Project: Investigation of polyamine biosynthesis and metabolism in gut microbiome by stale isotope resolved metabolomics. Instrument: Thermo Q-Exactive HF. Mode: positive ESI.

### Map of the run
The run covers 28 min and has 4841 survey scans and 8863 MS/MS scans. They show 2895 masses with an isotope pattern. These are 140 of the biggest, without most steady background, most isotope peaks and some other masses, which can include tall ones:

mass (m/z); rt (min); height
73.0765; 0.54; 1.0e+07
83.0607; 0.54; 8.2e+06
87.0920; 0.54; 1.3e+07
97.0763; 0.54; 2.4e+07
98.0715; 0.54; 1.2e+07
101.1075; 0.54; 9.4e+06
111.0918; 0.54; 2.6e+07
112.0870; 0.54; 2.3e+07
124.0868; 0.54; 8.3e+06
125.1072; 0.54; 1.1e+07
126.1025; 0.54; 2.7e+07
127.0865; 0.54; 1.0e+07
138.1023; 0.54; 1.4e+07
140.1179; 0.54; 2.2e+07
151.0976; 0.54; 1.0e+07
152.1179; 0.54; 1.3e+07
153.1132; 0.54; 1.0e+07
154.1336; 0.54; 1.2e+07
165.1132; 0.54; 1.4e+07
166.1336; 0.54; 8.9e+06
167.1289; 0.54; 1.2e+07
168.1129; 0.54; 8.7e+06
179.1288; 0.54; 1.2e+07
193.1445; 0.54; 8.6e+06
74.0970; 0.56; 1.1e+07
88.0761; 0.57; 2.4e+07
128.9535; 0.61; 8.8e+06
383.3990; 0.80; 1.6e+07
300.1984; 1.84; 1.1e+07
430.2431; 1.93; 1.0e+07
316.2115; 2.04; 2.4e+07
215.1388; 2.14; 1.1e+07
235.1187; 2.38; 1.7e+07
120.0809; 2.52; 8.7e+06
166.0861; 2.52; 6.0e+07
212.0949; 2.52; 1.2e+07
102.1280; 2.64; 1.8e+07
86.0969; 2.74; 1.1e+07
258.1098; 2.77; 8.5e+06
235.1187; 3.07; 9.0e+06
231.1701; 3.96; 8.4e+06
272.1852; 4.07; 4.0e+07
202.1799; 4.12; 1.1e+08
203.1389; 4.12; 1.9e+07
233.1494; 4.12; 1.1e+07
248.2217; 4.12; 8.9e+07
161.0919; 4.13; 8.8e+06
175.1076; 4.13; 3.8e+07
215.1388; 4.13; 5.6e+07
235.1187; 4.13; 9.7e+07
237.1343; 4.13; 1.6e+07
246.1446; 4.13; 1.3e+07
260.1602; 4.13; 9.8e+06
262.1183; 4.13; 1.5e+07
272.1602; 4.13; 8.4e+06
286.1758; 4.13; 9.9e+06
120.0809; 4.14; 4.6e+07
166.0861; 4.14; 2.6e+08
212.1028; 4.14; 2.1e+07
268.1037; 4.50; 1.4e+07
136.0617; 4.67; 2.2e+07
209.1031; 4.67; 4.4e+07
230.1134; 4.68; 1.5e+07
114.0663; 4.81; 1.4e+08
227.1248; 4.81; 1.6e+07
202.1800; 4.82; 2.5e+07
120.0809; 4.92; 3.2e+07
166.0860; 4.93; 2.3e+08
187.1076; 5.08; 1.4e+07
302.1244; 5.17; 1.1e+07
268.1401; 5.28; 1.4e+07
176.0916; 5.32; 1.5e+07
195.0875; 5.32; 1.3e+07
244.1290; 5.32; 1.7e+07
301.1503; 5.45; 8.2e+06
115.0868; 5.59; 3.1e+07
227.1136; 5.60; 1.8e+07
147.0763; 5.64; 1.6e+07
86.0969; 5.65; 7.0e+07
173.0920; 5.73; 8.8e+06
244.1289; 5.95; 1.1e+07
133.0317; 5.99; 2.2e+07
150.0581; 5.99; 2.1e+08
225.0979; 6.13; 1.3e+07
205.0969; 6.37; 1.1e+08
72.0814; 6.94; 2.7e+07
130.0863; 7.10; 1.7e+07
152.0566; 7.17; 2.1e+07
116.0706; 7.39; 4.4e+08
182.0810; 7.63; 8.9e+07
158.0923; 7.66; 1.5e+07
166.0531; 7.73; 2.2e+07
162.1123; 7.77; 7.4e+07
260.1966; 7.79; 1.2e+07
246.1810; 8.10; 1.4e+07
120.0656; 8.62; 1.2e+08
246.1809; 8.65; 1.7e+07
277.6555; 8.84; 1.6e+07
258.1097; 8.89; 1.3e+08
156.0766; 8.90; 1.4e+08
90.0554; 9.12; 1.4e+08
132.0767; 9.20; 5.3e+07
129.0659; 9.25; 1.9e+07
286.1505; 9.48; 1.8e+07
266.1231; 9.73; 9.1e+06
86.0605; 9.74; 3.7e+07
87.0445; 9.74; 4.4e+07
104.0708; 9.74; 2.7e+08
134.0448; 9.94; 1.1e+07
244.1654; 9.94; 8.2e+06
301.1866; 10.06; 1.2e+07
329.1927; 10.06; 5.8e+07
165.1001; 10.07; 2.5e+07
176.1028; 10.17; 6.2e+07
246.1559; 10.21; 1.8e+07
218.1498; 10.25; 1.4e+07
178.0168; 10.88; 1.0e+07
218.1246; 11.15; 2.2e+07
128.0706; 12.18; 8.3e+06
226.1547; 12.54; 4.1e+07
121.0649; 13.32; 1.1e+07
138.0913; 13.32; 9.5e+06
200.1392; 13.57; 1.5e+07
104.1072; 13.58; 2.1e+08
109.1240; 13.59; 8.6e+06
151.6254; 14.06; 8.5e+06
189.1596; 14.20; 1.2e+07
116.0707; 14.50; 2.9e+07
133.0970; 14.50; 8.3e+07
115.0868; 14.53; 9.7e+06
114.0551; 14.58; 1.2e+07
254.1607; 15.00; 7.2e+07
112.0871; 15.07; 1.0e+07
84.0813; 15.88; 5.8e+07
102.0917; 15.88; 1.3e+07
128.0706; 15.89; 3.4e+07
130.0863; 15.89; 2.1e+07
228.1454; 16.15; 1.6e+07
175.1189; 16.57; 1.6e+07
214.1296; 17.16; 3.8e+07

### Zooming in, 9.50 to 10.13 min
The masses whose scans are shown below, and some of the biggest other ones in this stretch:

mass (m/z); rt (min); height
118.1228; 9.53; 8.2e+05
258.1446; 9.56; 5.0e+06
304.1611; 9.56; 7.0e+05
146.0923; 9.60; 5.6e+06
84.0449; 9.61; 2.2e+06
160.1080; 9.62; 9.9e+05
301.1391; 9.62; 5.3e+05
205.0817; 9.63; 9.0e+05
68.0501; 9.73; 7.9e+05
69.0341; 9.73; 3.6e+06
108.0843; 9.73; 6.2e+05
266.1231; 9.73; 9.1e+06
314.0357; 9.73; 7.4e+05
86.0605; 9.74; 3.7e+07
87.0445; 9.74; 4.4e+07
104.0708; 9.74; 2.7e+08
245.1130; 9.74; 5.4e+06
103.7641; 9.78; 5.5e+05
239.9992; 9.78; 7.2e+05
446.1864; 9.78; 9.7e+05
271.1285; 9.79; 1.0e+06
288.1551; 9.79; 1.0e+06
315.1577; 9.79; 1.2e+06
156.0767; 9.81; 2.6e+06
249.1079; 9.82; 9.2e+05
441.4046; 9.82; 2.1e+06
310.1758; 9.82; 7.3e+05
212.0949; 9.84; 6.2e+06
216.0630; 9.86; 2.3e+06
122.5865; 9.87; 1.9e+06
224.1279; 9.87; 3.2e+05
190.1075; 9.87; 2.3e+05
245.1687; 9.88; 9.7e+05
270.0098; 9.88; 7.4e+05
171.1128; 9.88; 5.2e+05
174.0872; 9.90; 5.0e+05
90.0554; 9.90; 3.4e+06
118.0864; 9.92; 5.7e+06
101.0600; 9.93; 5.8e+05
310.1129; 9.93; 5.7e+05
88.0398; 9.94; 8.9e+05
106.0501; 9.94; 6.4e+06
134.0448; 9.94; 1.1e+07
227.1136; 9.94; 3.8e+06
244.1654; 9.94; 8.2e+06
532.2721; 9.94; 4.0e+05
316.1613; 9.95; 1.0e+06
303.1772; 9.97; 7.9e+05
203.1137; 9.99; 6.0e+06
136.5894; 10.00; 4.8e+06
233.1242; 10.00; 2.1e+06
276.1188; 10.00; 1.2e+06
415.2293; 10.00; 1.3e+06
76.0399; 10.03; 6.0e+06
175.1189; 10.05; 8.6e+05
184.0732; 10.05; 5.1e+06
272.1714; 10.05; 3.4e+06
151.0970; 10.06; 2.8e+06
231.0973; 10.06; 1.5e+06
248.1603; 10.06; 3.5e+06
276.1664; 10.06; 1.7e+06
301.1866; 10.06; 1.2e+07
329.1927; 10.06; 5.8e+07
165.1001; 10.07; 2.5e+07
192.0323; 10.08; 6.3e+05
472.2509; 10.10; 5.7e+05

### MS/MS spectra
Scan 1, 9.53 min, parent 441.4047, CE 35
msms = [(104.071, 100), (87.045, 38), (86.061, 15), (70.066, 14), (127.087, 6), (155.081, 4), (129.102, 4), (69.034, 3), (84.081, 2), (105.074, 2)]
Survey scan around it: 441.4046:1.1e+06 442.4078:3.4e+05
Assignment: Ion formula probably C26H53N2O3+.
Peak assignments:
70.066 C4H8N+
86.061 C4H8NO+
87.045 C4H7O2+
104.071 C4H10NO2+
127.087 C6H11N2O+

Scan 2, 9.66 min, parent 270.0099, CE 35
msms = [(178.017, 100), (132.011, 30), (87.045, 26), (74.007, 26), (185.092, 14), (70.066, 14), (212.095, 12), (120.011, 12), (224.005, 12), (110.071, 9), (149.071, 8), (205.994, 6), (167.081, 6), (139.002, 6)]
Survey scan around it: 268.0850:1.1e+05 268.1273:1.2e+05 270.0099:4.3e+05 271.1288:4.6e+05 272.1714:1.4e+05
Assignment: Tentative formulas, best first: C7H12NO6S2+, score 0.57; C10H9ClN3O2S+, score 0.26. The first would be C7H11NO6S2 as [M+H]+. Assuming C7H12NO6S2+: fragment formulas: 224.005 C6H10NO4S2+, 205.994 C6H8NO3S2+, 178.017 C5H8NO4S+, 132.011 C4H6NO2S+, 120.011 C3H6NO2S+, 87.045 C4H7O2+, 74.007 C2H4NS+, 70.066 C4H8N+. Losses from the precursor: CH2O2 to 224.005.

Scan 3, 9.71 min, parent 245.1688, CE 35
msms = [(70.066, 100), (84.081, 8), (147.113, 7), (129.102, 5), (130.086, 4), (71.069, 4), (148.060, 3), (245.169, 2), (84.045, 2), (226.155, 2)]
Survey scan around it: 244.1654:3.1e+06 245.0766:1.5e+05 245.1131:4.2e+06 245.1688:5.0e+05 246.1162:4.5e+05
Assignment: Likely formula C11H21N3O3 ([M+H]+, ion C11H22N3O3+). What was isolated is the M+1 isotope of that ion. The spectrum may be mixed.

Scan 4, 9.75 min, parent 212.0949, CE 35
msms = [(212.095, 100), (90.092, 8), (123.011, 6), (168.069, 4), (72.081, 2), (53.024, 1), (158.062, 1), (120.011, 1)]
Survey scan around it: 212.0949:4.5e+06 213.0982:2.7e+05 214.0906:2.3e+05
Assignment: The ion is C7H18NO4S+. Likely class: Organic sulfonic acids and derivatives.
Peak assignments:
72.081 C4H10N+
90.092 C4H12NO+
123.011 C3H7O3S+ (loss of C4H11NO)
168.069 C5H14NO3S+ (loss of C2H4O)
212.095 C7H18NO4S+ precursor

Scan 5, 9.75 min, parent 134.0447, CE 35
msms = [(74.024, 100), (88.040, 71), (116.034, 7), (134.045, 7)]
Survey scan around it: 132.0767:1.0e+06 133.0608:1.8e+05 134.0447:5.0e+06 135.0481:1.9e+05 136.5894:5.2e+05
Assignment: The ion is C4H8NO4+. Likely class: Carboxylic acids and derivatives.
Peak assignments:
74.024 C2H4NO2+ (loss of C2H4O2)
88.040 C3H6NO2+ (loss of CH2O2)
116.034 C4H6NO3+ (loss of H2O)
134.045 C4H8NO4+ precursor

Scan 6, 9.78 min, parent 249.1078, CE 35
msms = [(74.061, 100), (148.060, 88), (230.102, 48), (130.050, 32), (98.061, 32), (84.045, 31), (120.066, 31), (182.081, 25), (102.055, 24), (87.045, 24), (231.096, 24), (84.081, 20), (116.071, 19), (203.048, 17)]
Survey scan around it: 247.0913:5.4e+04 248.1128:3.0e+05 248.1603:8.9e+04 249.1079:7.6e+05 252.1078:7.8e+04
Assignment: Likely formula C9H16N2O6 ([M+H]+, ion C9H17N2O6+). Likely class: Carboxylic acids and derivatives.
Peak assignments:
74.061 C3H8NO+
84.045 C4H6NO+
84.081 C5H10N+
87.045 C4H7O2+
98.061 C5H8NO+
102.055 C4H8NO2+
116.071 C5H10NO2+
120.066 C4H10NO3+
130.050 C5H8NO3+
148.060 C5H10NO4+

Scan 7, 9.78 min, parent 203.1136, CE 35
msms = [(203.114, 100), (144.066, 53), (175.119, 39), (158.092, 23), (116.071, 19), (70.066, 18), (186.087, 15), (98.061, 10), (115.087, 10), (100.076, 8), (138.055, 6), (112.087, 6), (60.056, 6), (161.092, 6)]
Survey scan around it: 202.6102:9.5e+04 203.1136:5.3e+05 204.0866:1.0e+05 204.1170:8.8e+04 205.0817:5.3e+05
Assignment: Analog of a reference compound (CCC(=O)NC(CCCN=C(N)N)C(=O)O); mass difference -28.0313, -C2H4. Likely C7H14N4O3, observed as [M+H]+. The scaffold is a hypothesis.
Peak assignments:
70.066 C4H8N+
98.061 C5H8NO+
100.076 C5H10NO+
112.087 C5H10N3+ (loss of C2H5NO3)
115.087 C5H11N2O+ (loss of C2H4N2O2)
116.071 C5H10NO2+ (loss of C2H5N3O)
144.066 C6H10NO3+ (loss of CH5N3)
158.092 C6H12N3O2+ (loss of CH3NO)
161.092 C6H13N2O3+ (loss of CH2N2)
175.119 C6H15N4O2+ (loss of CO)
186.087 C7H12N3O3+ (loss of NH3)
203.114 C7H15N4O3+ precursor

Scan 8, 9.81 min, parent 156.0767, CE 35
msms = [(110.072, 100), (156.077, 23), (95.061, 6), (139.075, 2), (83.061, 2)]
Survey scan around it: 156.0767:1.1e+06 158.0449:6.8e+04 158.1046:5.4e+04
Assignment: The ion is C6H10N3O2+. Likely class: Carboxylic acids and derivatives. May be an in-source fragment.
Peak assignments:
95.061 C5H7N2+ (loss of CH3NO2)
110.072 C5H8N3+ (loss of CH2O2)
156.077 C6H10N3O2+ precursor

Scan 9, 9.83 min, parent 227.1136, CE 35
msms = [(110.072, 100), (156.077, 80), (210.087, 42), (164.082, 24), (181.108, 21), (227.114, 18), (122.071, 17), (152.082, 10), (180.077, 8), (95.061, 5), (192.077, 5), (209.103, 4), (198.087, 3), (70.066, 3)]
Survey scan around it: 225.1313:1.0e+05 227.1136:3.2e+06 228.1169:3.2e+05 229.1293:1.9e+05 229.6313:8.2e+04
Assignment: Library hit: Carnosine; C9H14N4O3; [M+H]+; NCCC(O)=NC(Cc1cnc[nH]1)C(=O)O. Belongs to Organic acids and derivatives > Peptidomimetics.
Peak assignments:
95.061 C5H7N2+
110.072 C5H8N3+ histidine immonium
122.071 C6H8N3+
152.082 C7H10N3O+ (loss of C2H5NO2)
156.077 C6H10N3O2+ (loss of C3H5NO)
164.082 C8H10N3O+ (loss of CH5NO2)
180.077 C8H10N3O2+ (loss of CH5NO)
181.108 C8H13N4O+ (loss of CH2O2)
192.077 C9H10N3O2+ (loss of H2O + NH3)
198.087 C8H12N3O3+ (loss of CH3N)
209.103 C9H13N4O2+ (loss of H2O)
210.087 C9H12N3O3+ (loss of NH3)
227.114 C9H15N4O3+ precursor

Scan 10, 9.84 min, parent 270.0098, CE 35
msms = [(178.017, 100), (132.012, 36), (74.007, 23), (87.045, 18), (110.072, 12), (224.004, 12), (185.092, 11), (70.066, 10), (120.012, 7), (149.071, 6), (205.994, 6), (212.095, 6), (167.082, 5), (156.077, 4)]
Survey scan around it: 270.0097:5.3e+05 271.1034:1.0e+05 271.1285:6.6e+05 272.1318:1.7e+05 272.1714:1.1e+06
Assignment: Tentative formulas, best first: C7H12NO6S2+, score 0.44; C10H9ClN3O2S+, score 0.39. Losses from the precursor: CH2O2 to 224.004.

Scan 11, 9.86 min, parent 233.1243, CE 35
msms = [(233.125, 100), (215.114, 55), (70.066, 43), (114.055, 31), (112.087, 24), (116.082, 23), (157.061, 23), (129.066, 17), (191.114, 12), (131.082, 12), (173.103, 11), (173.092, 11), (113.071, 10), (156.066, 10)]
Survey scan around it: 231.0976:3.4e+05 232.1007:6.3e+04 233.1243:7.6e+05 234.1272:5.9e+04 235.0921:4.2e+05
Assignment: Likely formula C8H16N4O4 ([M+H]+, ion C8H17N4O4+). Likely class: Carboxylic acids and derivatives.
Peak assignments:
70.066 C4H8N+
112.087 C5H10N3+
113.071 C5H9N2O+
114.055 C5H8NO2+
116.082 C4H10N3O+
129.066 C5H9N2O2+
131.082 C5H11N2O2+
156.066 C7H10NO3+ (loss of CH7N3O)
157.061 C6H9N2O3+ (loss of C2H8N2O)
173.092 C7H13N2O3+ (loss of CH4N2O)
173.103 C6H13N4O2+ (loss of C2H4O2)
191.114 C6H15N4O3+ (loss of C2H2O)
215.114 C8H15N4O3+ (loss of H2O)
233.125 C8H17N4O4+ precursor

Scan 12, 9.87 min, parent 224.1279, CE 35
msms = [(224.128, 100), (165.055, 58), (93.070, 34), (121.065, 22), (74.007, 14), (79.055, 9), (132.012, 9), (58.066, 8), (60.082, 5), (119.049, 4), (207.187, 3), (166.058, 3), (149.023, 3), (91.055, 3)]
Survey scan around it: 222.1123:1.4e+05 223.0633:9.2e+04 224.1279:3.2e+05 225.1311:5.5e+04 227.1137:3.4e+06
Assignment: The ion is C12H18NO3+.
Candidates for C12H18NO3 [M]+, with the chance of each:
tyrosine betaine, C[N+](C)(C)C(Cc1ccc(O)cc1)C(=O)O, p=0.10
C[N+](C)(C)CC(OC(=O)O)c1ccccc1 (in silico), p=0.05
none of these, p=0.85
Peak assignments:
58.066 C3H8N+
60.082 C3H10N+
79.055 C6H7+
91.055 C7H7+
93.070 C7H9+
119.049 C8H7O+
121.065 C8H9O+
165.055 C9H9O3+ (loss of C3H9N)
224.128 C12H18NO3+ precursor

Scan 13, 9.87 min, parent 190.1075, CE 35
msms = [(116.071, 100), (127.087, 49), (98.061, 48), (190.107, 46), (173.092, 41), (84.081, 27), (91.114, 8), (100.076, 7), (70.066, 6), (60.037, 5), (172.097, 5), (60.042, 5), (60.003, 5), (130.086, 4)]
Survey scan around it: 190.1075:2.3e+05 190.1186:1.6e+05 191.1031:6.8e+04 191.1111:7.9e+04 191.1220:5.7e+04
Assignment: By mass alone: 127.087 C6H11N2O+, 116.071 C5H10NO2+, 100.076 C5H10NO+, 98.061 C5H8NO+, 84.081 C5H10N+.

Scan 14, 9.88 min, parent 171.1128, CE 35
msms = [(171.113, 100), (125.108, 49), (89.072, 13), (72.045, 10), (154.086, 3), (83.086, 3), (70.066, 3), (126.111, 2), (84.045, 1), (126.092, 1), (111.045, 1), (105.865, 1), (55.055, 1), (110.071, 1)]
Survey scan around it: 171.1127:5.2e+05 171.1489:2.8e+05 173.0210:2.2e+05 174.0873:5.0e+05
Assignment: Likely formula C8H14N2O2 ([M+H]+, ion C8H15N2O2+). Likely class: Carboxylic acids and derivatives.
Peak assignments:
70.066 C4H8N+
72.045 C3H6NO+ (loss of C5H9NO)
83.086 C6H11+ (loss of C2H4N2O2)
89.072 C3H9N2O+ (loss of C5H6O)
125.108 C7H13N2+ (loss of CH2O2)
154.086 C8H12NO2+ (loss of NH3)
171.113 C8H15N2O2+ precursor

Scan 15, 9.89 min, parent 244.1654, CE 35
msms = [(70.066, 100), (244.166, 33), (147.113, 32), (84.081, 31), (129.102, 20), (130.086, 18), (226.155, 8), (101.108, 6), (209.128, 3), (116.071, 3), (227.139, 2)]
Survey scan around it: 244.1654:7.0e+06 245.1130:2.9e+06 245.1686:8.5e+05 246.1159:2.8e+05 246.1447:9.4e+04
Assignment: The ion is C11H22N3O3+. Likely class: Carboxylic acids and derivatives.
Peak assignments:
70.066 C4H8N+
84.081 C5H10N+
101.108 C5H13N2+
129.102 C6H13N2O+
130.086 C6H12NO2+
147.113 C6H15N2O2+ (loss of C5H7NO)
226.155 C11H20N3O2+ (loss of H2O)
244.166 C11H22N3O3+ precursor

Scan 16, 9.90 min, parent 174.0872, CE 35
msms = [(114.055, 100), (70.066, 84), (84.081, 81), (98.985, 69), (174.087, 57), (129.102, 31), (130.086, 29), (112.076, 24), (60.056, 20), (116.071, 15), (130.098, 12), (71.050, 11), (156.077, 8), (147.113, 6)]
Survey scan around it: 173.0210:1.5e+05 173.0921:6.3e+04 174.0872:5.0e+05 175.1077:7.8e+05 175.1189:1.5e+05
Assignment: Likely formula C6H11N3O3 ([M+H]+, ion C6H12N3O3+).
Candidates for C6H11N3O3 [M+H]+, with the chance of each:
2-oxoarginine, N=C(N)NCCCC(=O)C(=O)O, p=0.35
none of these, p=0.65
Peak assignments:
70.066 C4H8N+
71.050 C4H7O+
84.081 C5H10N+ (loss of CH2N2O3)
114.055 C5H8NO2+ (loss of CH4N2O)
116.071 C5H10NO2+ (loss of CH2N2O)
130.098 C5H12N3O+ (loss of CO2)
156.077 C6H10N3O2+ (loss of H2O)
174.087 C6H12N3O3+ precursor

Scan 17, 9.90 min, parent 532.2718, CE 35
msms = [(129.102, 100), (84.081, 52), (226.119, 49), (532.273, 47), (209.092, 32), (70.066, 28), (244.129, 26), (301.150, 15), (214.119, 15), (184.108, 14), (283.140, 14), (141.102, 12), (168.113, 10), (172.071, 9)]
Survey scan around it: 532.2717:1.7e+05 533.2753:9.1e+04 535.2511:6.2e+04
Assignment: By mass alone: 168.113 C8H14N3O+, 141.102 C7H13N2O+, 129.102 C6H13N2O+, 84.081 C5H10N+, 70.066 C4H8N+.

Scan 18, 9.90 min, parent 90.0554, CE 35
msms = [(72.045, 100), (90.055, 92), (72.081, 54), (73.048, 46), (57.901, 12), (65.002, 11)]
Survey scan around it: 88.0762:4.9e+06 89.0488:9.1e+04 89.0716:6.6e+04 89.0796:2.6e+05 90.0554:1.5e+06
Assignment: The ion is C3H8NO2+.

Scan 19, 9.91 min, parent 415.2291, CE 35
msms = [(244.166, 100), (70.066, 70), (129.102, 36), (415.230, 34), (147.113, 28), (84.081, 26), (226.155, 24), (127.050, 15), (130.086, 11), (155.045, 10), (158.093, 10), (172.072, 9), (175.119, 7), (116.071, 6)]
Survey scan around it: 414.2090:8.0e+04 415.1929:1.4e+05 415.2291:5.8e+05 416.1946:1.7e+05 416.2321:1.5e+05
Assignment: Likely formula C17H30N6O6 ([M+H]+, ion C17H31N6O6+). Likely class: Polypeptides.
Candidates for C17H30N6O6 [M+H]+, with the chance of each:
NCCCCC(NC(=O)C1CCCN1C(=O)C(CC(N)=O)NC(=O)CN)C(=O)O (in silico), p=0.11
none of these, p=0.89
Peak assignments:
70.066 C4H8N+
84.081 C5H10N+
116.071 C5H10NO2+
127.050 C5H7N2O2+
129.102 C6H13N2O+
130.086 C6H12NO2+
147.113 C6H15N2O2+
155.045 C6H7N2O3+
158.093 C6H12N3O2+
172.072 C6H10N3O3+
175.119 C6H15N4O2+
226.155 C11H20N3O2+
244.166 C11H22N3O3+
415.230 C17H31N6O6+ precursor

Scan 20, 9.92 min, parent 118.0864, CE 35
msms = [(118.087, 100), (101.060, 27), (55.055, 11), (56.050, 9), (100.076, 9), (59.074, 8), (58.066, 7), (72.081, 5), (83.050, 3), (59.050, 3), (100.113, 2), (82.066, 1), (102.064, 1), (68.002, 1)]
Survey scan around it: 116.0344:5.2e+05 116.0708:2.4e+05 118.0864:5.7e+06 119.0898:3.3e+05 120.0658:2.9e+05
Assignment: Level 3: C5H11NO2 | [M+H]+ | 5-aminopentanoate or isomer | NCCCCC(=O)O Could also be 3-Amino-2,2-dimethylpropanoic acid (CC(C)(CN)C(=O)O).
Peak assignments:
55.055 C4H7+ (loss of CH5NO2)
56.050 C3H6N+ (loss of C2H6O2)
58.066 C3H8N+ (loss of C2H4O2)
59.050 C3H7O+ (loss of C2H5NO)
72.081 C4H10N+ (loss of CH2O2)
82.066 C5H8N+ (loss of 2 H2O)
83.050 C5H7O+ (loss of H2O + NH3)
100.076 C5H10NO+ (loss of H2O)
101.060 C5H9O2+ (loss of NH3)
118.087 C5H12NO2+ precursor

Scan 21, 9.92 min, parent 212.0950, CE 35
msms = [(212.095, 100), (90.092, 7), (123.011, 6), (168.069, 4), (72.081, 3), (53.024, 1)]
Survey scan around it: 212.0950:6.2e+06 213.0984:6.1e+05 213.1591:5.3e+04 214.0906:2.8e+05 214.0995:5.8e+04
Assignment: The ion is C7H18NO4S+.
Peak assignments:
72.081 C4H10N+
90.092 C4H12NO+
123.011 C3H7O3S+ (loss of C4H11NO)
168.069 C5H14NO3S+ (loss of C2H4O)
212.095 C7H18NO4S+ precursor

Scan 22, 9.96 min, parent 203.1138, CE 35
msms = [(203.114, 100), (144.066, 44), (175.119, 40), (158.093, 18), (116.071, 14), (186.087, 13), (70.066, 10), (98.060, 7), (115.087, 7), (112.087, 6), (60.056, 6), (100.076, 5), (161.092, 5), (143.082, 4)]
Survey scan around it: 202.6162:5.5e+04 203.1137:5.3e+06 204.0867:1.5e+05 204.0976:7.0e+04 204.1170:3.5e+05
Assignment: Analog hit: a known compound | CCC(=O)NC(CCCN=C(N)N)C(=O)O | [M+H]+ | delta -28.0313 | -C2H4. That gives C7H14N4O3 ([M+H]+).
Peak assignments:
70.066 C4H8N+
98.060 C5H8NO+
100.076 C5H10NO+
112.087 C5H10N3+ (loss of C2H5NO3)
115.087 C5H11N2O+ (loss of C2H4N2O2)
116.071 C5H10NO2+ (loss of C2H5N3O)
143.082 C6H11N2O2+ (loss of CH4N2O)
144.066 C6H10NO3+ (loss of CH5N3)
158.093 C6H12N3O2+ (loss of CH3NO)
161.092 C6H13N2O3+ (loss of CH2N2)
175.119 C6H15N4O2+ (loss of CO)
186.087 C7H12N3O3+ (loss of NH3)
203.114 C7H15N4O3+ precursor

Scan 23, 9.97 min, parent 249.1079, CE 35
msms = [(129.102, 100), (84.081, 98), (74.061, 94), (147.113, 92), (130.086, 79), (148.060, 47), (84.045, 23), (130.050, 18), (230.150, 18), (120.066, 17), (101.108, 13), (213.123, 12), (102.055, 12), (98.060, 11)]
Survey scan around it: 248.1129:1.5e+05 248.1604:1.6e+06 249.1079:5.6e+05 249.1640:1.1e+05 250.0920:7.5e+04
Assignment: Likely formula C9H16N2O6 ([M+H]+, ion C9H17N2O6+). Likely class: Carboxylic acids and derivatives.
Candidates for C9H16N2O6 [M+H]+, with the chance of each:
Thr-Glu, CC(O)C(N)C(=O)NC(CCC(=O)O)C(=O)O, p=0.12
gamma-glutamylthreonine, CC(O)C(NC(=O)CCC(N)C(=O)O)C(=O)O, p=0.03
none of these, p=0.85
Peak assignments:
74.061 C3H8NO+
84.045 C4H6NO+
84.081 C5H10N+
98.060 C5H8NO+
101.108 C5H13N2+
102.055 C4H8NO2+
120.066 C4H10NO3+
129.102 C6H13N2O+
130.050 C5H8NO3+
130.086 C6H12NO2+
147.113 C6H15N2O2+
148.060 C5H10NO4+

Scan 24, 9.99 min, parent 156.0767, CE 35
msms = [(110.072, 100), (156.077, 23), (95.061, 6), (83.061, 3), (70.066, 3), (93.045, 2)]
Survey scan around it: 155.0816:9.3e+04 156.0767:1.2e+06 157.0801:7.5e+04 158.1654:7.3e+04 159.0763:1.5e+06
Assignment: The ion is C6H10N3O2+. Likely class: Carboxylic acids and derivatives. May be an in-source fragment.
Peak assignments:
95.061 C5H7N2+ (loss of CH3NO2)
110.072 C5H8N3+ (loss of CH2O2)
156.077 C6H10N3O2+ precursor

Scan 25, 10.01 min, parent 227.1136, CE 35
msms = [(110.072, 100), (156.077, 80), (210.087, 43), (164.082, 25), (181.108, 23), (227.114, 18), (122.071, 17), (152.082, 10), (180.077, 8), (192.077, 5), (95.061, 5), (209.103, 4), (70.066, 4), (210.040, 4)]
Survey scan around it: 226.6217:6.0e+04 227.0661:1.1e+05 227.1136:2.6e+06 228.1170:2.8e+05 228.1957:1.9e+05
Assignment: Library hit: Carnosine; C9H14N4O3; [M+H]+; NCCC(O)=NC(Cc1cnc[nH]1)C(=O)O.
Peak assignments:
95.061 C5H7N2+
110.072 C5H8N3+ histidine immonium
122.071 C6H8N3+
152.082 C7H10N3O+ (loss of C2H5NO2)
156.077 C6H10N3O2+ (loss of C3H5NO)
164.082 C8H10N3O+ (loss of CH5NO2)
180.077 C8H10N3O2+ (loss of CH5NO)
181.108 C8H13N4O+ (loss of CH2O2)
192.077 C9H10N3O2+ (loss of H2O + NH3)
209.103 C9H13N4O2+ (loss of H2O)
210.087 C9H12N3O3+ (loss of NH3)
227.114 C9H15N4O3+ precursor

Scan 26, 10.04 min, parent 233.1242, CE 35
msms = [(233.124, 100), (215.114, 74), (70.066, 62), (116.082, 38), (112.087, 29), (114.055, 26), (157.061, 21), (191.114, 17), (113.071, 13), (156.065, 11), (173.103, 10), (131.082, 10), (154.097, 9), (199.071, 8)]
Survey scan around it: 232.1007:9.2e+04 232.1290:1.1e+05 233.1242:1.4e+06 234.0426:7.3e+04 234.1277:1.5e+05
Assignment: Likely formula C8H16N4O4 ([M+H]+, ion C8H17N4O4+). Likely class: Carboxylic acids and derivatives.
Peak assignments:
70.066 C4H8N+
112.087 C5H10N3+
113.071 C5H9N2O+
114.055 C5H8NO2+
116.082 C4H10N3O+
131.082 C5H11N2O2+
154.097 C7H12N3O+ (loss of CH5NO3)
156.065 C7H10NO3+ (loss of CH7N3O)
157.061 C6H9N2O3+ (loss of C2H8N2O)
173.103 C6H13N4O2+ (loss of C2H4O2)
191.114 C6H15N4O3+ (loss of C2H2O)
215.114 C8H15N4O3+ (loss of H2O)
233.124 C8H17N4O4+ precursor

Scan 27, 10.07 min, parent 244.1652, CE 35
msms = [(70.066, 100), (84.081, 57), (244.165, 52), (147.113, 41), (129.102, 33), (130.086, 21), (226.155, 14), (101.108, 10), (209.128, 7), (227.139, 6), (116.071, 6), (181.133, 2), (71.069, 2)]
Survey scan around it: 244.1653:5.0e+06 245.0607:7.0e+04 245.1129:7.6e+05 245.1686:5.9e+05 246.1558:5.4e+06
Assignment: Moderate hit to Lysylproline, NCCCCC(N)C(=O)N1CCCC1C(=O)O; C11H21N3O3 as [M+H]+. The formula is firmer than the structure. Belongs to Carboxylic acids and derivatives.
Peak assignments:
70.066 C4H8N+
84.081 C5H10N+
101.108 C5H13N2+
116.071 C5H10NO2+
129.102 C6H13N2O+
130.086 C6H12NO2+
147.113 C6H15N2O2+ (loss of C5H7NO)
209.128 C11H17N2O2+ (loss of H2O + NH3)
226.155 C11H20N3O2+ (loss of H2O)
227.139 C11H19N2O3+ (loss of NH3)
244.165 C11H22N3O3+ precursor

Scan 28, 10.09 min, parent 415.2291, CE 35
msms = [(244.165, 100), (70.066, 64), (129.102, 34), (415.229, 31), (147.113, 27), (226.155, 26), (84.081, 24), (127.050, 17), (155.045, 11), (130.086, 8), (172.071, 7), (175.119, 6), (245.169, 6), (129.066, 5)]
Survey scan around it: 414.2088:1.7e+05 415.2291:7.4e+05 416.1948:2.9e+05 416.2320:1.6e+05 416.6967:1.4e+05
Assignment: Likely formula C17H30N6O6 ([M+H]+, ion C17H31N6O6+).
Candidates for C17H30N6O6 [M+H]+, with the chance of each:
NCCCCC(NC(=O)C1CCCN1C(=O)C(CC(N)=O)NC(=O)CN)C(=O)O (in silico), p=0.11
none of these, p=0.89
Peak assignments:
70.066 C4H8N+
84.081 C5H10N+
127.050 C5H7N2O2+
129.066 C5H9N2O2+
129.102 C6H13N2O+
130.086 C6H12NO2+
147.113 C6H15N2O2+
155.045 C6H7N2O3+
172.071 C6H10N3O3+
175.119 C6H15N4O2+
226.155 C11H20N3O2+
244.165 C11H22N3O3+
415.229 C17H31N6O6+ precursor

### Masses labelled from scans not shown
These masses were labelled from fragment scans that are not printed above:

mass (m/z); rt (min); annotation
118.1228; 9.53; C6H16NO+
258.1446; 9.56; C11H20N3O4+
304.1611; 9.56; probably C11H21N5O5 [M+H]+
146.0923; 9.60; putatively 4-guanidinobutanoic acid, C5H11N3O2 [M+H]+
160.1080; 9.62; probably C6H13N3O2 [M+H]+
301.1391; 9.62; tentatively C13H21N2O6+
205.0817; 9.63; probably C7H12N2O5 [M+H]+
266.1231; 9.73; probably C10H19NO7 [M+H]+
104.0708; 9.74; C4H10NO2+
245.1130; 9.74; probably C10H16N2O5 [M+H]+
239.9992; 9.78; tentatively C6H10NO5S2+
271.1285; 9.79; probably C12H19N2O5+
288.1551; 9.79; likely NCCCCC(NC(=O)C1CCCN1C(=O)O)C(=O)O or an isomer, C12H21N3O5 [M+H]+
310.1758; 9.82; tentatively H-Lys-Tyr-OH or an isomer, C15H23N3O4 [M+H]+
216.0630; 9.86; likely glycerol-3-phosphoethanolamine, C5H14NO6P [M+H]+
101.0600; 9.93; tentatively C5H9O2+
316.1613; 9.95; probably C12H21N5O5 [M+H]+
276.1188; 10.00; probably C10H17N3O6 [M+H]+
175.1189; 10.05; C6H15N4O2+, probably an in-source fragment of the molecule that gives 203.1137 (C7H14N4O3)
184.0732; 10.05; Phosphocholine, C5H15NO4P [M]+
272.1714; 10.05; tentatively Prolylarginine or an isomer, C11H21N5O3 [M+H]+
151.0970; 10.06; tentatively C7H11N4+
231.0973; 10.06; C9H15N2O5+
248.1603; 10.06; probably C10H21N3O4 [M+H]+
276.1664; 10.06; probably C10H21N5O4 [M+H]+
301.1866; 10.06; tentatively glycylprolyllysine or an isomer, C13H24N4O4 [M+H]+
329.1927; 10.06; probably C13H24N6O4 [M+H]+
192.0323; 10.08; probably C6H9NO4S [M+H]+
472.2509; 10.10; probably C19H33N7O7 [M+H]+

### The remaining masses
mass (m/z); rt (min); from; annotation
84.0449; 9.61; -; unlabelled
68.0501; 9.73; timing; probably [M+H-2H2O]+ of the molecule that gives 104.0708 (C4H9NO2)
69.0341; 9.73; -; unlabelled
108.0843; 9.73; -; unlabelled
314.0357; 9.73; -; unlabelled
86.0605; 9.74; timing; probably [M+H-H2O]+ of the molecule that gives 104.0708 (C4H9NO2)
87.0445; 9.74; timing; probably [M+H-NH3]+ of the molecule that gives 104.0708 (C4H9NO2)
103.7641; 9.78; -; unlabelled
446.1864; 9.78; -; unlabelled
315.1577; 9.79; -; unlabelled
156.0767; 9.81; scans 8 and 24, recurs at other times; C6H10N3O2+ (perhaps background, or a peak's tail)
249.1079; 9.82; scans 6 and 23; probably C9H16N2O6 [M+H]+
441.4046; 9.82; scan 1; tentatively C26H53N2O3+
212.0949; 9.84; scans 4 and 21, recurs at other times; C7H18NO4S+ (perhaps background, or a peak's tail)
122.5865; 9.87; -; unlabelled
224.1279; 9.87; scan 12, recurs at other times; C12H18NO3+ (perhaps background, or a peak's tail)
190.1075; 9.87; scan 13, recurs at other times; unlabelled (perhaps background, or a peak's tail)
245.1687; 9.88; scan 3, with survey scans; probably an isotope peak of 244.1654
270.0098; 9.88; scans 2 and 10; unlabelled
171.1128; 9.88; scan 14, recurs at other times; probably C8H14N2O2 [M+H]+ (perhaps background, or a peak's tail)
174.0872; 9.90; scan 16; probably C6H11N3O3 [M+H]+
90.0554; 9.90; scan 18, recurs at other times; probably C3H8NO2+ (perhaps background, or a peak's tail)
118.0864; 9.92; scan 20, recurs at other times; tentatively 5-aminopentanoate or an isomer, C5H11NO2 [M+H]+ (perhaps background, or a peak's tail)
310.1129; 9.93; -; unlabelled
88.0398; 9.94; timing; probably an in-source fragment of the molecule that gives 134.0448 (C4H8NO4+)
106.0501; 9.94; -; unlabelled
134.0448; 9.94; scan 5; C4H8NO4+
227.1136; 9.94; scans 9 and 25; putatively Carnosine, C9H14N4O3 [M+H]+
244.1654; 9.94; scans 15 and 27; tentatively Lysylproline or an isomer, C11H21N3O3 [M+H]+
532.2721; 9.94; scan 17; unlabelled
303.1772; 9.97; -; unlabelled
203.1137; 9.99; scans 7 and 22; probably C7H14N4O3 [M+H]+
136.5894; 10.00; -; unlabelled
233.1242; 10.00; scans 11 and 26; probably C8H16N4O4 [M+H]+
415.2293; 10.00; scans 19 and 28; probably C17H30N6O6 [M+H]+
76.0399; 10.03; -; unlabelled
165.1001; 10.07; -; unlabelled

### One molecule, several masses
- At 9.74 min, 4 masses probably come from one molecule, C4H9NO2: 104.0708 [M+H]+, 86.0605 [M+H-H2O]+, 68.0501 [M+H-2H2O]+ and 87.0445 [M+H-NH3]+.
- At 9.99 min, 2 masses probably come from one molecule, C7H14N4O3: 203.1137 [M+H]+ and 175.1189 fragment.